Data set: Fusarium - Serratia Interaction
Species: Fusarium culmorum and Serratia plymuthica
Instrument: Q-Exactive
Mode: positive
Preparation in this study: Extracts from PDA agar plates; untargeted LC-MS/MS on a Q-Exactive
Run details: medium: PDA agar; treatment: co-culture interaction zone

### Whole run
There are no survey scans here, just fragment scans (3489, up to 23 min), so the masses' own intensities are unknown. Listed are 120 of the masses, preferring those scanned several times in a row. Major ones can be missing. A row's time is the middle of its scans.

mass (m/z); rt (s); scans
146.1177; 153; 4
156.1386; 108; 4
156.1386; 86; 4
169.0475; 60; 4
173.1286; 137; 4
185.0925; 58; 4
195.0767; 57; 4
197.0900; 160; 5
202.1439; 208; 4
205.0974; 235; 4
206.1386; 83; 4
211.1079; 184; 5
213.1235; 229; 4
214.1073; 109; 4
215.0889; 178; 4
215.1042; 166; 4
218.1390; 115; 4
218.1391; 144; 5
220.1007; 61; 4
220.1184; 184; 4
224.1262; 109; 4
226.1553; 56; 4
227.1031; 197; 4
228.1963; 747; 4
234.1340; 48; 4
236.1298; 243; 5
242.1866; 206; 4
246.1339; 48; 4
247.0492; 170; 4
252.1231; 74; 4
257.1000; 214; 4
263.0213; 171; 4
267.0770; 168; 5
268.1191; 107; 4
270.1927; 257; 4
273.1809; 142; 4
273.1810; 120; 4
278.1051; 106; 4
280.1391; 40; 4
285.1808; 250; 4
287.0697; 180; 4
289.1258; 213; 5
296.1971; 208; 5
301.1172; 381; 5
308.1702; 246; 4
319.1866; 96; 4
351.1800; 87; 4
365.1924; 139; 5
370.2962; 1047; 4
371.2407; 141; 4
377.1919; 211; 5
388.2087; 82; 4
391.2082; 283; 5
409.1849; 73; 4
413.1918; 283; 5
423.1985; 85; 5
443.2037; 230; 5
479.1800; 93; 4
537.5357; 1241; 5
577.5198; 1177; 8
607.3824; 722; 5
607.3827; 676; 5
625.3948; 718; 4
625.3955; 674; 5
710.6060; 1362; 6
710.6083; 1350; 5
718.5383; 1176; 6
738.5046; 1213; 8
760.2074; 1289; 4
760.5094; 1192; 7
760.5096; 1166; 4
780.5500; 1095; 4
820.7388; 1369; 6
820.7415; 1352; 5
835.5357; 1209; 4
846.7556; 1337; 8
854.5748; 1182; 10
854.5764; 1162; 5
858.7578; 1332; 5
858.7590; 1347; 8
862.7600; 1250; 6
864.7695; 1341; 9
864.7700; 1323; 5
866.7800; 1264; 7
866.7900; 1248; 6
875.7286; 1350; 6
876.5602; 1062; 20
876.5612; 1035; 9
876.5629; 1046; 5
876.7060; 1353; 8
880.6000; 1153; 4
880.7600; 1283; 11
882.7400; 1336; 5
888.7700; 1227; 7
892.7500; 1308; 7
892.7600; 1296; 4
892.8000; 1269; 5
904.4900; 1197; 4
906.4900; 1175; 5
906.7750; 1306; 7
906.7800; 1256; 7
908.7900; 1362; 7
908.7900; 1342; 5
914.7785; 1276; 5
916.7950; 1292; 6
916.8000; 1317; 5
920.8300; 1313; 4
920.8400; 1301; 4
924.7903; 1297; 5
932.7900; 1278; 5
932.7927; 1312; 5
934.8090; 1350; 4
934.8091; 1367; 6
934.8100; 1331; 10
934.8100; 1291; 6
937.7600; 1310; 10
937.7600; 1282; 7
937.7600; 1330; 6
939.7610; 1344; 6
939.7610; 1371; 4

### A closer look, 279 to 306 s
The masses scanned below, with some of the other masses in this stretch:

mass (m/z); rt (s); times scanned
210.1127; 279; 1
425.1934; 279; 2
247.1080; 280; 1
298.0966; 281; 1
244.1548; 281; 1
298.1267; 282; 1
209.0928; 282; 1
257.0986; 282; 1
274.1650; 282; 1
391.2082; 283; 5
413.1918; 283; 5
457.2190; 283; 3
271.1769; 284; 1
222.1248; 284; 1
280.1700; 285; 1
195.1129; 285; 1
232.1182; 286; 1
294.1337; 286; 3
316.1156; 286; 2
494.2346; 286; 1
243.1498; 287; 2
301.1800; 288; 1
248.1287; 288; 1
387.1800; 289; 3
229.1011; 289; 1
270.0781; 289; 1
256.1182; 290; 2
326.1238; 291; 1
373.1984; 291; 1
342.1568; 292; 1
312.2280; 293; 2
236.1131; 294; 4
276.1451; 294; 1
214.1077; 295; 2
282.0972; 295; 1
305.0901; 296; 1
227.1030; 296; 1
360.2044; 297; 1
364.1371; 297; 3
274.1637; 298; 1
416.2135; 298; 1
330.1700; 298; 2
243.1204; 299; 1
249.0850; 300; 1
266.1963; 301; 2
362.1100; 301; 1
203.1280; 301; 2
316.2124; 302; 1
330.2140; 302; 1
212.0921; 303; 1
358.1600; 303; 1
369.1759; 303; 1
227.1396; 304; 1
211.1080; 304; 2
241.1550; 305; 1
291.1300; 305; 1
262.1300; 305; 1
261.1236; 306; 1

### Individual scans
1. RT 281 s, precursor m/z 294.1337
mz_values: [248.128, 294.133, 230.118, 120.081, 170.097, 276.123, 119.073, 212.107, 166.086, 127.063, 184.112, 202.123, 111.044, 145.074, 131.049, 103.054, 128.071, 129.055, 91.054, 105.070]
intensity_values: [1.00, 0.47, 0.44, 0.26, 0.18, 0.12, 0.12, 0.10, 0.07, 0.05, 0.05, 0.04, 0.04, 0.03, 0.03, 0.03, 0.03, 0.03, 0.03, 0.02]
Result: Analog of 2-[[(1R)-1-carboxy-2-phenylethyl]amino]pentanedioic acid (O=C(O)CCC(NC(Cc1ccccc1)C(=O)O)C(=O)O); mass difference -1.9793, +CH2 -O. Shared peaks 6, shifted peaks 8. That gives C15H19NO5 ([M+H]+). The link is tentative.
Fragment ions:
- m/z 91.054 C7H7+
- m/z 103.054 C8H7+
- m/z 105.070 C8H9+
- m/z 119.073 C8H9N+•
- m/z 120.081 C8H10N+
- m/z 128.071 C6H10NO2+
- m/z 129.055 C6H9O3+
- m/z 131.049 C9H7O+
- m/z 166.086 C9H12NO2+
- m/z 184.112 C13H14N+
- m/z 202.123 C13H16NO+
- m/z 212.107 C14H14NO+
- m/z 230.118 C14H16NO2+
- m/z 248.128 C14H18NO3+
- m/z 294.133 precursor

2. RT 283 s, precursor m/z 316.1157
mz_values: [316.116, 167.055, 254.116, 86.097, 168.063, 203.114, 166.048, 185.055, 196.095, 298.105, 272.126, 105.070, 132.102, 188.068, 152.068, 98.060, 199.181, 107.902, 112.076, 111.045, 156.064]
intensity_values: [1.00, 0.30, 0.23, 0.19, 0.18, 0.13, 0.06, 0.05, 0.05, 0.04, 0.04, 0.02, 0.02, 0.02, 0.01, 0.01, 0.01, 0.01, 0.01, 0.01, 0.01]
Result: Elutes with scan 1, and together they fit one molecule, C15H19NO5, as [M+H]+ there and [M+Na]+ here. So this ion is probably C15H19NNaO5+.
Fragment ions:
- m/z 86.097 C5H12N+
- m/z 98.060 C5H8NO+
- m/z 105.070 C8H9+
- m/z 132.102 C6H14NO2+
- m/z 152.068 C6H11NNaO2+
- m/z 166.048 C6H9NNaO3+
- m/z 168.063 C6H11NNaO3+
- m/z 188.068 C9H11NNaO2+
- m/z 196.095 C8H15NNaO3+
- m/z 254.116 C14H17NNaO2+
- m/z 272.126 C14H19NNaO3+
- m/z 298.105 C15H17NNaO4+
- m/z 316.116 precursor

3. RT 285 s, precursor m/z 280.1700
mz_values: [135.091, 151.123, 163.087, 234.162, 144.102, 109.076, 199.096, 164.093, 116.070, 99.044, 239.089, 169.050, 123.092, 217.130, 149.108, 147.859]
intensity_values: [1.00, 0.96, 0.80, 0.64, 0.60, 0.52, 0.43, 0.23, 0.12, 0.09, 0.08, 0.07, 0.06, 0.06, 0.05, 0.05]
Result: Fragments with one fitting formula: 116.070 C5H10NO2+.

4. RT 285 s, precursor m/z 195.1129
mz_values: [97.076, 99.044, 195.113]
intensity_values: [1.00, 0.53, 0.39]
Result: Likely formula C10H14N2O2 ([M+H]+, ion C10H15N2O2+). (p = 0.94).
Fragment ions:
- m/z 97.076 C5H9N2+
- m/z 99.044 C5H7O2+
- m/z 195.113 precursor

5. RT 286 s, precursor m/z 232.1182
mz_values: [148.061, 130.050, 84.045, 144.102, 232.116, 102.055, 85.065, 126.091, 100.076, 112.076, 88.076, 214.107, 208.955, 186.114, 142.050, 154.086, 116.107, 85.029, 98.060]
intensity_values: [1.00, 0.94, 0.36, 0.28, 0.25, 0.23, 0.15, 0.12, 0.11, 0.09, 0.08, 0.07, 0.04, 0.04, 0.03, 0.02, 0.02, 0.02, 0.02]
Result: Likely formula C10H17NO5 ([M+H]+, ion C10H18NO5+). (p = 0.95). Likely class: Carboxylic acids and derivatives.
Fragment ions:
- m/z 84.045 C4H6NO+
- m/z 85.065 C5H9O+
- m/z 88.076 C4H10NO+
- m/z 100.076 C5H10NO+
- m/z 102.055 C4H8NO2+
- m/z 112.076 C6H10NO+
- m/z 126.091 C7H12NO+
- m/z 130.050 C5H8NO3+
- m/z 144.102 C7H14NO2+
- m/z 148.061 C5H10NO4+
- m/z 214.107 C10H16NO4+
- m/z 232.116 precursor
Candidates for C10H17NO5 [M+H]+, with the chance of each:
- 0.32 CC(C)CC(=O)NC(CCC(=O)O)C(=O)O
- 0.03 Glu-C5:0, CCCCC(=O)NC(CCC(=O)O)C(=O)O (in silico)
- 0.65 none of these

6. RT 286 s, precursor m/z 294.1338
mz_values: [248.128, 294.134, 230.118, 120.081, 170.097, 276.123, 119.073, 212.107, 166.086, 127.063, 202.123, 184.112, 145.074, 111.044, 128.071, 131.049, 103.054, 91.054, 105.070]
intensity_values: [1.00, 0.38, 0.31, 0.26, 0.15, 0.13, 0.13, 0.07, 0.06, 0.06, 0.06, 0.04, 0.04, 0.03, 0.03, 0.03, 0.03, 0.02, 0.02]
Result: Level 3: related to the [M+H]+ ion of 2-[[(1R)-1-carboxy-2-phenylethyl]amino]pentanedioic acid, O=C(O)CCC(NC(Cc1ccccc1)C(=O)O)C(=O)O, with +CH2 -O (-1.9793 Da). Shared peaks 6, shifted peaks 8. That gives C15H19NO5 ([M+H]+). Treat the relationship as a lead only.
Fragment ions:
- m/z 91.054 C7H7+
- m/z 103.054 C8H7+
- m/z 105.070 C8H9+
- m/z 119.073 C8H9N+•
- m/z 120.081 C8H10N+
- m/z 128.071 C6H10NO2+
- m/z 131.049 C9H7O+
- m/z 166.086 C9H12NO2+
- m/z 184.112 C13H14N+
- m/z 202.123 C13H16NO+
- m/z 212.107 C14H14NO+
- m/z 230.118 C14H16NO2+
- m/z 248.128 C14H18NO3+
- m/z 294.134 precursor

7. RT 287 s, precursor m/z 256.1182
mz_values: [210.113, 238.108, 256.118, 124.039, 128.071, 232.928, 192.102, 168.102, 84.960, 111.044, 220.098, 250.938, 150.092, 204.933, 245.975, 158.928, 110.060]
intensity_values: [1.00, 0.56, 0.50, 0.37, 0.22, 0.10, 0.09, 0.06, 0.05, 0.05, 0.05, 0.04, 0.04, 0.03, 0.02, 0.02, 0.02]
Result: Likely formula C12H17NO5 ([M+H]+, ion C12H18NO5+). (p = 0.95).
Fragment ions:
- m/z 111.044 C6H7O2+
- m/z 124.039 C6H6NO2+
- m/z 128.071 C6H10NO2+
- m/z 150.092 C9H12NO+
- m/z 168.102 C9H14NO2+
- m/z 192.102 C11H14NO2+
- m/z 210.113 C11H16NO3+
- m/z 220.098 C12H14NO3+
- m/z 238.108 C12H16NO4+
- m/z 256.118 precursor

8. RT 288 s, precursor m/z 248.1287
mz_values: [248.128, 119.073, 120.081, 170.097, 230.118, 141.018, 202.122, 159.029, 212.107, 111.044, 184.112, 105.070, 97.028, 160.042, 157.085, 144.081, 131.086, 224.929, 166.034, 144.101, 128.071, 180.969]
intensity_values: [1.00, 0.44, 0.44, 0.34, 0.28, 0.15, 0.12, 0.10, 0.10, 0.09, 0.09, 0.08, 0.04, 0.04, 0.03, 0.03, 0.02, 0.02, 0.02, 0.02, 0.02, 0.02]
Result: Ion formula C14H18NO3+; adduct and structure open. (p = 1.00).
Fragment ions:
- m/z 97.028 C5H5O2+
- m/z 105.070 C8H9+
- m/z 111.044 C6H7O2+
- m/z 119.073 C8H9N+•
- m/z 120.081 C8H10N+
- m/z 128.071 C6H10NO2+
- m/z 131.086 C10H11+
- m/z 144.081 C10H10N+
- m/z 144.101 C7H14NO2+
- m/z 170.097 C12H12N+
- m/z 184.112 C13H14N+
- m/z 202.122 C13H16NO+
- m/z 212.107 C14H14NO+
- m/z 230.118 C14H16NO2+
- m/z 248.128 precursor

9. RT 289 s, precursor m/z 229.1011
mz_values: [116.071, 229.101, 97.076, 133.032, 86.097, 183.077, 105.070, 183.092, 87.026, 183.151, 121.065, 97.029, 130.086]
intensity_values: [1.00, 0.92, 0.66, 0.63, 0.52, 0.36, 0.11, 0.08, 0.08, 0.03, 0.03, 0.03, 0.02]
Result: Tentative formulas, best first: C10H17N2O2S+, score 0.87. If right, neutral C10H16N2O2S, [M+H]+. Assuming C10H17N2O2S+: assigned product ions: 133.032 C5H9O2S+, 116.071 C5H10NO2+, 105.070 C8H9+, 97.076 C5H9N2+, 87.026 C4H7S+, 86.097 C5H12N+.

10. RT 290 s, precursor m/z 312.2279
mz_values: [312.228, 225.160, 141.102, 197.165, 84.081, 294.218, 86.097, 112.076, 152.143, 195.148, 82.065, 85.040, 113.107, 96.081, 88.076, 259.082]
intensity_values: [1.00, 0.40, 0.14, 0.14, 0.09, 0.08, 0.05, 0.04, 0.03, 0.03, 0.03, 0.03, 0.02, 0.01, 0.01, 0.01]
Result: Best ion formula, uncertain: C16H30N3O3+. (p = 0.81).
Fragment ions:
- m/z 82.065 C5H8N+
- m/z 84.081 C5H10N+
- m/z 85.040 C3H5N2O+
- m/z 86.097 C5H12N+
- m/z 112.076 C6H10NO+
- m/z 113.107 C6H13N2+
- m/z 141.102 C7H13N2O+
- m/z 152.143 C10H18N+
- m/z 195.148 C11H19N2O+
- m/z 197.165 C11H21N2O+
- m/z 225.160 C12H21N2O2+
- m/z 294.218 C16H28N3O2+
- m/z 312.228 precursor

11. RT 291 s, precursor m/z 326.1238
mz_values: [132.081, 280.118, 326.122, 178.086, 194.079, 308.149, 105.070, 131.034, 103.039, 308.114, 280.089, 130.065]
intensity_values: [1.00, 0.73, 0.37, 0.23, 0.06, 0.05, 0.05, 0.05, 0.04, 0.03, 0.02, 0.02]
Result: Likely formula C15H19NO7 ([M+H]+, ion C15H20NO7+). (p = 0.96).
Fragment ions:
- m/z 105.070 C8H9+
- m/z 131.034 C5H7O4+
- m/z 132.081 C9H10N+
- m/z 178.086 C10H12NO2+
- m/z 280.118 C14H18NO5+
- m/z 326.122 precursor

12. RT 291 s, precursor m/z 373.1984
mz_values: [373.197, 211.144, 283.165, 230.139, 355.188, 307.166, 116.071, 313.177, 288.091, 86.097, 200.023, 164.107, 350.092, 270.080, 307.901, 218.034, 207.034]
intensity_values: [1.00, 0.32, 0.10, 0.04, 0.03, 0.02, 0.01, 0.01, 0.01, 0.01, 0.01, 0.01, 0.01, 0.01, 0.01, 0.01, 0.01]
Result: Best ion formula, uncertain: C17H29N2O7+. This ion alone may not settle the call. (p = 0.77).
Fragment ions:
- m/z 116.071 C5H10NO2+
- m/z 211.144 C11H19N2O2+
- m/z 230.139 C11H20NO4+
- m/z 283.165 C14H23N2O4+
- m/z 307.166 C16H23N2O4+
- m/z 313.177 C15H25N2O5+
- m/z 355.188 C17H27N2O6+
- m/z 373.197 precursor

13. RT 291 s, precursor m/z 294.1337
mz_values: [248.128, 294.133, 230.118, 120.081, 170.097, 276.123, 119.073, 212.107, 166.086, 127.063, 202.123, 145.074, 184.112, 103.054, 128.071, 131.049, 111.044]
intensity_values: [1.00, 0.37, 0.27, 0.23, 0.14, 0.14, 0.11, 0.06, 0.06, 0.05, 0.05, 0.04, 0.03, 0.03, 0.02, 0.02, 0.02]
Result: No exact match. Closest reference: 2-[[(1R)-1-carboxy-2-phenylethyl]amino]pentanedioic acid, O=C(O)CCC(NC(Cc1ccccc1)C(=O)O)C(=O)O ([M+H]+ 296.1129), shifted by -1.9793 (+CH2 -O). (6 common, 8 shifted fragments) Likely C15H19NO5, observed as [M+H]+. The formula is firmer than the structure.
Fragment ions:
- m/z 103.054 C8H7+
- m/z 119.073 C8H9N+•
- m/z 120.081 C8H10N+
- m/z 128.071 C6H10NO2+
- m/z 131.049 C9H7O+
- m/z 166.086 C9H12NO2+
- m/z 184.112 C13H14N+
- m/z 202.123 C13H16NO+
- m/z 212.107 C14H14NO+
- m/z 230.118 C14H16NO2+
- m/z 248.128 C14H18NO3+
- m/z 294.133 precursor

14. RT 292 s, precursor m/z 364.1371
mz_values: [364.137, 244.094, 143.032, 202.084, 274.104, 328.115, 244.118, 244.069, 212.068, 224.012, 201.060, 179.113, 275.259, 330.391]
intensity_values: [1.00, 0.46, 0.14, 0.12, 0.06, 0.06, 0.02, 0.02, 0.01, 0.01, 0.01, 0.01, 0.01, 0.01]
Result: Likely formula C16H23NO7 ([M+Na]+, ion C16H23NNaO7+). (p = 0.95).
Fragment ions:
- m/z 143.032 C4H8NaO4+
- m/z 202.084 C10H13NNaO2+
- m/z 244.094 C12H15NNaO3+
- m/z 244.118 C11H18NO5+
- m/z 274.104 C13H17NNaO4+
- m/z 364.137 precursor

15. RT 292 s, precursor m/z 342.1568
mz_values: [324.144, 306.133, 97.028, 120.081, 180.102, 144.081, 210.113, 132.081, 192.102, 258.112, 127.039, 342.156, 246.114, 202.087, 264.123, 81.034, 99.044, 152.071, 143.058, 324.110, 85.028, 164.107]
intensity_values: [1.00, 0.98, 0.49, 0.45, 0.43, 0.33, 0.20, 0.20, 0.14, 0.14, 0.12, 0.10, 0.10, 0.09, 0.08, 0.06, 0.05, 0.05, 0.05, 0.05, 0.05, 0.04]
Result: Likely formula C16H23NO7 ([M+H]+, ion C16H24NO7+). A better scan would help confirm this. (p = 0.72).
Fragment ions:
- m/z 81.034 C5H5O+
- m/z 85.028 C4H5O2+
- m/z 97.028 C5H5O2+
- m/z 99.044 C5H7O2+
- m/z 120.081 C8H10N+
- m/z 127.039 C6H7O3+
- m/z 132.081 C9H10N+
- m/z 144.081 C10H10N+
- m/z 152.071 C8H10NO2+
- m/z 164.107 C10H14NO+
- m/z 180.102 C10H14NO2+
- m/z 192.102 C11H14NO2+
- m/z 210.113 C11H16NO3+
- m/z 246.114 C14H16NO3+
- m/z 258.112 C15H16NO3+
- m/z 264.123 C14H18NO4+
- m/z 306.133 C16H20NO5+
- m/z 324.144 C16H22NO6+
- m/z 342.156 precursor
Candidates for C16H23NO7 [M+H]+, with the chance of each:
- 0.14 COC(=O)C(Cc1ccccc1)NCC(=O)C(O)C(O)C(O)CO
- 0.05 COC(=O)C(Cc1ccccc1)NCC1(O)OC(CO)C(O)C1O (in silico)
- 0.81 none of these

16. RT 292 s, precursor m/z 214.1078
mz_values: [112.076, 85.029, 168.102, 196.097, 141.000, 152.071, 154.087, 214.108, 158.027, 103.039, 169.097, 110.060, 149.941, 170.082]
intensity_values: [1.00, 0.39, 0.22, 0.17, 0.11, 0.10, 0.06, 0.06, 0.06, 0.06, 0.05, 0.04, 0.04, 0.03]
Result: Ion formula C10H16NO4+; adduct and structure open. (p = 1.00).
Fragment ions:
- m/z 85.029 C4H5O2+
- m/z 103.039 C4H7O3+
- m/z 110.060 C6H8NO+
- m/z 112.076 C6H10NO+
- m/z 152.071 C8H10NO2+
- m/z 154.087 C8H12NO2+
- m/z 168.102 C9H14NO2+
- m/z 196.097 C10H14NO3+
- m/z 214.108 precursor

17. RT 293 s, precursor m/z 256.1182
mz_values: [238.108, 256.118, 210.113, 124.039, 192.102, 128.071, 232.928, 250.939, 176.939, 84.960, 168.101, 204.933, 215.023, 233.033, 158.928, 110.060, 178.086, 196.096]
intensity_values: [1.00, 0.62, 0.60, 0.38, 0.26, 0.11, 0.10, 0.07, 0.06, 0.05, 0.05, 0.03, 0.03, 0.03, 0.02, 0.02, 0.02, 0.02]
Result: Likely formula C12H17NO5 ([M+H]+, ion C12H18NO5+). (p = 0.95). Likely class: Carboxylic acids and derivatives.
Fragment ions:
- m/z 124.039 C6H6NO2+
- m/z 128.071 C6H10NO2+
- m/z 168.101 C9H14NO2+
- m/z 192.102 C11H14NO2+
- m/z 210.113 C11H16NO3+
- m/z 238.108 C12H16NO4+
- m/z 256.118 precursor

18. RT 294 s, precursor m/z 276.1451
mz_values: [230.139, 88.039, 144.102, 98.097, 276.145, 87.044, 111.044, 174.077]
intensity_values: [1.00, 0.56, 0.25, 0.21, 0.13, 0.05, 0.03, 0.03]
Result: Likely formula C12H21NO6 ([M+H]+, ion C12H22NO6+). (p = 0.99).
Fragment ions:
- m/z 87.044 C4H7O2+
- m/z 88.039 C3H6NO2+
- m/z 98.097 C6H12N+
- m/z 144.102 C7H14NO2+
- m/z 230.139 C11H20NO4+
- m/z 276.145 precursor

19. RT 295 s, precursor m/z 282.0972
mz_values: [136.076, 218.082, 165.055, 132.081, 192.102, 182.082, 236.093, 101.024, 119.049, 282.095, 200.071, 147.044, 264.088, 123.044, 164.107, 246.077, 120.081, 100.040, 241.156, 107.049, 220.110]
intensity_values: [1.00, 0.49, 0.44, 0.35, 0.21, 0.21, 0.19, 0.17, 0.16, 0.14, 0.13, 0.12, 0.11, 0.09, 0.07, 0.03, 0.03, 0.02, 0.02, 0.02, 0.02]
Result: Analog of 3-hydroxypropionyl tyrosine (O=C(CCO)NC(Cc1ccc(O)cc1)C(=O)O); mass difference +27.9949, +CO. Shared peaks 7, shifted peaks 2. Ion C13H16NO6+, neutral C13H15NO6. The scaffold is a hypothesis.
Fragment ions:
- m/z 101.024 C4H5O3+
- m/z 119.049 C8H7O+
- m/z 123.044 C7H7O2+
- m/z 136.076 C8H10NO+
- m/z 147.044 C9H7O2+
- m/z 165.055 C9H9O3+
- m/z 182.082 C9H12NO3+
- m/z 236.093 C12H14NO4+
- m/z 282.095 precursor

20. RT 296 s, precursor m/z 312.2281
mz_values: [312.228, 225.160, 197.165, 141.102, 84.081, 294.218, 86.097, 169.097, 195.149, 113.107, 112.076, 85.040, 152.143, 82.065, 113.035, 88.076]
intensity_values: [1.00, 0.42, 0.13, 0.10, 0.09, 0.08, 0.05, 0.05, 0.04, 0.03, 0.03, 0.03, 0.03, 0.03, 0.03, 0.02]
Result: Best ion formula, uncertain: C16H30N3O3+. (p = 0.81).
Fragment ions:
- m/z 82.065 C5H8N+
- m/z 84.081 C5H10N+
- m/z 85.040 C3H5N2O+
- m/z 86.097 C5H12N+
- m/z 88.076 C4H10NO+
- m/z 112.076 C6H10NO+
- m/z 113.035 C4H5N2O2+
- m/z 113.107 C6H13N2+
- m/z 141.102 C7H13N2O+
- m/z 152.143 C10H18N+
- m/z 169.097 C8H13N2O2+
- m/z 195.149 C11H19N2O+
- m/z 197.165 C11H21N2O+
- m/z 225.160 C12H21N2O2+
- m/z 294.218 C16H28N3O2+
- m/z 312.228 precursor

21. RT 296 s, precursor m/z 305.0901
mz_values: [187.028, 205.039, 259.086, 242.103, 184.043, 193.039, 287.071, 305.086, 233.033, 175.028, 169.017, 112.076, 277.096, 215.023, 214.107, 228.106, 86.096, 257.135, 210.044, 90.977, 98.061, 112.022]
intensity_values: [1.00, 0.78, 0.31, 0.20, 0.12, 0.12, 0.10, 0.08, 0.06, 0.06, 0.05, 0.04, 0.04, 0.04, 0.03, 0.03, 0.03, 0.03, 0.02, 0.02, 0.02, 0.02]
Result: Tentative formulas, best first: C10H17N4O5S+, score 0.09. Losses from the precursor: CH2O2 to 259.086.

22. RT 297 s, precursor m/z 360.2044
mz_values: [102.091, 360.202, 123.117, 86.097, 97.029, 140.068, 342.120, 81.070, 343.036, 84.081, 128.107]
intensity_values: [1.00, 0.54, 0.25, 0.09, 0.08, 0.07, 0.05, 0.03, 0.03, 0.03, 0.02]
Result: Best ion formula, uncertain: C17H30NO7+. A better scan would help confirm this. (p = 0.65).
Fragment ions:
- m/z 86.097 C5H12N+
- m/z 97.029 C5H5O2+
- m/z 102.091 C5H12NO+
- m/z 123.117 C9H15+
- m/z 360.202 precursor

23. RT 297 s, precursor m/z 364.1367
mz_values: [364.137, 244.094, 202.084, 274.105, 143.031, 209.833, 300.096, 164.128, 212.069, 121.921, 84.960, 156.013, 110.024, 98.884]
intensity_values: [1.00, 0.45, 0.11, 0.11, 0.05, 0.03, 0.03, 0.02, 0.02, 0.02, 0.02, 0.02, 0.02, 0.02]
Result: Likely formula C16H23NO7 ([M+Na]+, ion C16H23NNaO7+). (p = 0.93).
Fragment ions:
- m/z 110.024 C5H4NO2+
- m/z 143.031 C4H8NaO4+
- m/z 164.128 C7H18NO3+
- m/z 202.084 C10H13NNaO2+
- m/z 212.069 C11H11NNaO2+
- m/z 244.094 C12H15NNaO3+
- m/z 274.105 C13H17NNaO4+
- m/z 364.137 precursor

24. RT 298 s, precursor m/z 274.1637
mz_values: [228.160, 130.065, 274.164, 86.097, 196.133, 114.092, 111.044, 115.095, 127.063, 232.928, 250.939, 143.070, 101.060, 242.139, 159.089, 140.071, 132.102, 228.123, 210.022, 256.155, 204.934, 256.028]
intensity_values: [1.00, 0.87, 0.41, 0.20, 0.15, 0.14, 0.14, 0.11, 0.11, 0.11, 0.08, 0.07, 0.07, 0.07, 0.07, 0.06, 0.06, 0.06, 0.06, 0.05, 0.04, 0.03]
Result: Likely formula C13H23NO5 ([M+H]+, ion C13H24NO5+). (p = 0.95).
Fragment ions:
- m/z 86.097 C5H12N+
- m/z 101.060 C5H9O2+
- m/z 111.044 C6H7O2+
- m/z 114.092 C6H12NO+
- m/z 130.065 C9H8N+
- m/z 132.102 C6H14NO2+
- m/z 140.071 C7H10NO2+
- m/z 143.070 C7H11O3+
- m/z 196.133 C11H18NO2+
- m/z 228.123 C11H18NO4+
- m/z 228.160 C12H22NO3+
- m/z 242.139 C12H20NO4+
- m/z 256.155 C13H22NO4+
- m/z 274.164 precursor

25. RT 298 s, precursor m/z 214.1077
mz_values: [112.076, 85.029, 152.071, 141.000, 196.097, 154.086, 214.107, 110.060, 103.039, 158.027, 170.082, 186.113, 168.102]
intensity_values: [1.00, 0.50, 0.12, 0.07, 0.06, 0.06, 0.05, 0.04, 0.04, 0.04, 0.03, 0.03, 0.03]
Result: Ion formula C10H16NO4+; adduct and structure open. (p = 1.00).
Fragment ions:
- m/z 85.029 C4H5O2+
- m/z 103.039 C4H7O3+
- m/z 110.060 C6H8NO+
- m/z 112.076 C6H10NO+
- m/z 152.071 C8H10NO2+
- m/z 154.086 C8H12NO2+
- m/z 196.097 C10H14NO3+
- m/z 214.107 precursor

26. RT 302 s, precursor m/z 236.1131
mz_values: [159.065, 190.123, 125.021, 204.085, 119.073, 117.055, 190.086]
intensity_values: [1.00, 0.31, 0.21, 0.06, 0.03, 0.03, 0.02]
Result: Likely formula C9H14O6 ([M+NH4]+, ion C9H18NO6+). A better scan would help confirm this. (p = 0.92).
Fragment ions:
- m/z 159.065 C7H11O4+
Candidates for C9H14O6 [M+NH4]+, with the chance of each:
- 0.22 triacetin, CC(=O)OCC(COC(C)=O)OC(C)=O
- 0.08 1,1-diacetyloxypropan-2-yl acetate, CC(=O)OC(C)C(OC(C)=O)OC(C)=O
- 0.08 6-(acetyloxymethoxy)-6-oxohexanoic acid, CC(=O)OCOC(=O)CCCCC(=O)O
- 0.05 3,3-diacetyloxypropyl acetate, CC(=O)OCCC(OC(C)=O)OC(C)=O
- 0.57 none of these

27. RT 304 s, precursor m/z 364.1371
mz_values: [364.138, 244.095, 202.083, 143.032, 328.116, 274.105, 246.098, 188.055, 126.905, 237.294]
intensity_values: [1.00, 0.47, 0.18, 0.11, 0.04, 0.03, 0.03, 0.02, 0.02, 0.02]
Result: Likely formula C16H23NO7 ([M+Na]+, ion C16H23NNaO7+). (p = 0.95).
Fragment ions:
- m/z 143.032 C4H8NaO4+
- m/z 188.055 C7H10NO5+
- m/z 202.083 C10H13NNaO2+
- m/z 244.095 C12H15NNaO3+
- m/z 274.105 C13H17NNaO4+
- m/z 364.138 precursor

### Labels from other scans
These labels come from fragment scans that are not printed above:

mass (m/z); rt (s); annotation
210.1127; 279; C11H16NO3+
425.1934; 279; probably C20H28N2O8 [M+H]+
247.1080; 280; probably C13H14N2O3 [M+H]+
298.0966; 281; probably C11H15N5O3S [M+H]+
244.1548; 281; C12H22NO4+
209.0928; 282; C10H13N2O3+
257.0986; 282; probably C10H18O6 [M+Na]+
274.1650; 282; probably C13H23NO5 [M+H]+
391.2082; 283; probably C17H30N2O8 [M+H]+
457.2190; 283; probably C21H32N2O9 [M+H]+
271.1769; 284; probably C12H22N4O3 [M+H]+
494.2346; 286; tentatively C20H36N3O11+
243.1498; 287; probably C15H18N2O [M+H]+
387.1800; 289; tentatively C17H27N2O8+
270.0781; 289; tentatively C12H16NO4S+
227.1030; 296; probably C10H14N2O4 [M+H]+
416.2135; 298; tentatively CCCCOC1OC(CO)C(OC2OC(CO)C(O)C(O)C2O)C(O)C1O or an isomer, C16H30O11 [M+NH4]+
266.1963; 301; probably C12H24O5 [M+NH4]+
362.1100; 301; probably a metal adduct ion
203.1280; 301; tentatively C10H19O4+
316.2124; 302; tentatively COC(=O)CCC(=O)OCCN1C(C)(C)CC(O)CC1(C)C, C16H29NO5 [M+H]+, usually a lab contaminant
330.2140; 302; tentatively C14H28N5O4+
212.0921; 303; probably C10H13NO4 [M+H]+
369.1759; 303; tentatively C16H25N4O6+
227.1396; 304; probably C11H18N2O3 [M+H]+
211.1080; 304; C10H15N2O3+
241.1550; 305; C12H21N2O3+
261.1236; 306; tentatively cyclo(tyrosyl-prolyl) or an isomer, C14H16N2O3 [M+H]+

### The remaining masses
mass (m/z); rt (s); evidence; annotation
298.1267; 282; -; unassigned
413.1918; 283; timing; probably [M+Na]+ of the molecule that gives 391.2082 (C17H30N2O8)
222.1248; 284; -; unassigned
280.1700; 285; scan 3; unassigned
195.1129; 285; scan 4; probably C10H14N2O2 [M+H]+
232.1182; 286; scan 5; probably C10H17NO5 [M+H]+
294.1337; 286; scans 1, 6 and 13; probably C15H19NO5 [M+H]+
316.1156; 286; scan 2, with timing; probably [M+Na]+ of the molecule that gives 294.1337 (C15H19NO5)
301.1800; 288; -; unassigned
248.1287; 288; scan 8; C14H18NO3+
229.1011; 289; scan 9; unassigned
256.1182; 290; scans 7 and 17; probably C12H17NO5 [M+H]+
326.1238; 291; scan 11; probably C15H19NO7 [M+H]+
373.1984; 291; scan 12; tentatively C17H29N2O7+
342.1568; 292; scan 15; probably C16H23NO7 [M+H]+
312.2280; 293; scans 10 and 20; tentatively C16H30N3O3+
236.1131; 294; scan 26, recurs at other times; probably C9H14O6 [M+NH4]+ (perhaps background, or a peak's tail)
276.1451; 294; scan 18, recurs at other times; probably C12H21NO6 [M+H]+ (perhaps background, or a peak's tail)
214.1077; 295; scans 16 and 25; C10H16NO4+
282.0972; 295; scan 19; C13H16NO6+
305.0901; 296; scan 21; unassigned
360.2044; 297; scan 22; tentatively C17H30NO7+
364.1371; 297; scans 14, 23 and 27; probably C16H23NO7 [M+Na]+
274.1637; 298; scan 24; probably C13H23NO5 [M+H]+
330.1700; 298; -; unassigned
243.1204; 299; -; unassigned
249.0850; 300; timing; probably [M+Na]+ of the molecule that gives 227.1030 (C10H14N2O4)
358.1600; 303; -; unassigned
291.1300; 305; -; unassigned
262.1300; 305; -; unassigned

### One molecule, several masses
- At 283 s, 2 masses probably come from one molecule, C17H30N2O8: 391.2082 [M+H]+ and 413.1918 [M+Na]+.
- At 286 s, 2 masses probably come from one molecule, C15H19NO5: 294.1337 [M+H]+ and 316.1156 [M+Na]+.
- At 296 s, 2 masses probably come from one molecule, C10H14N2O4: 227.1030 [M+H]+ and 249.0850 [M+Na]+.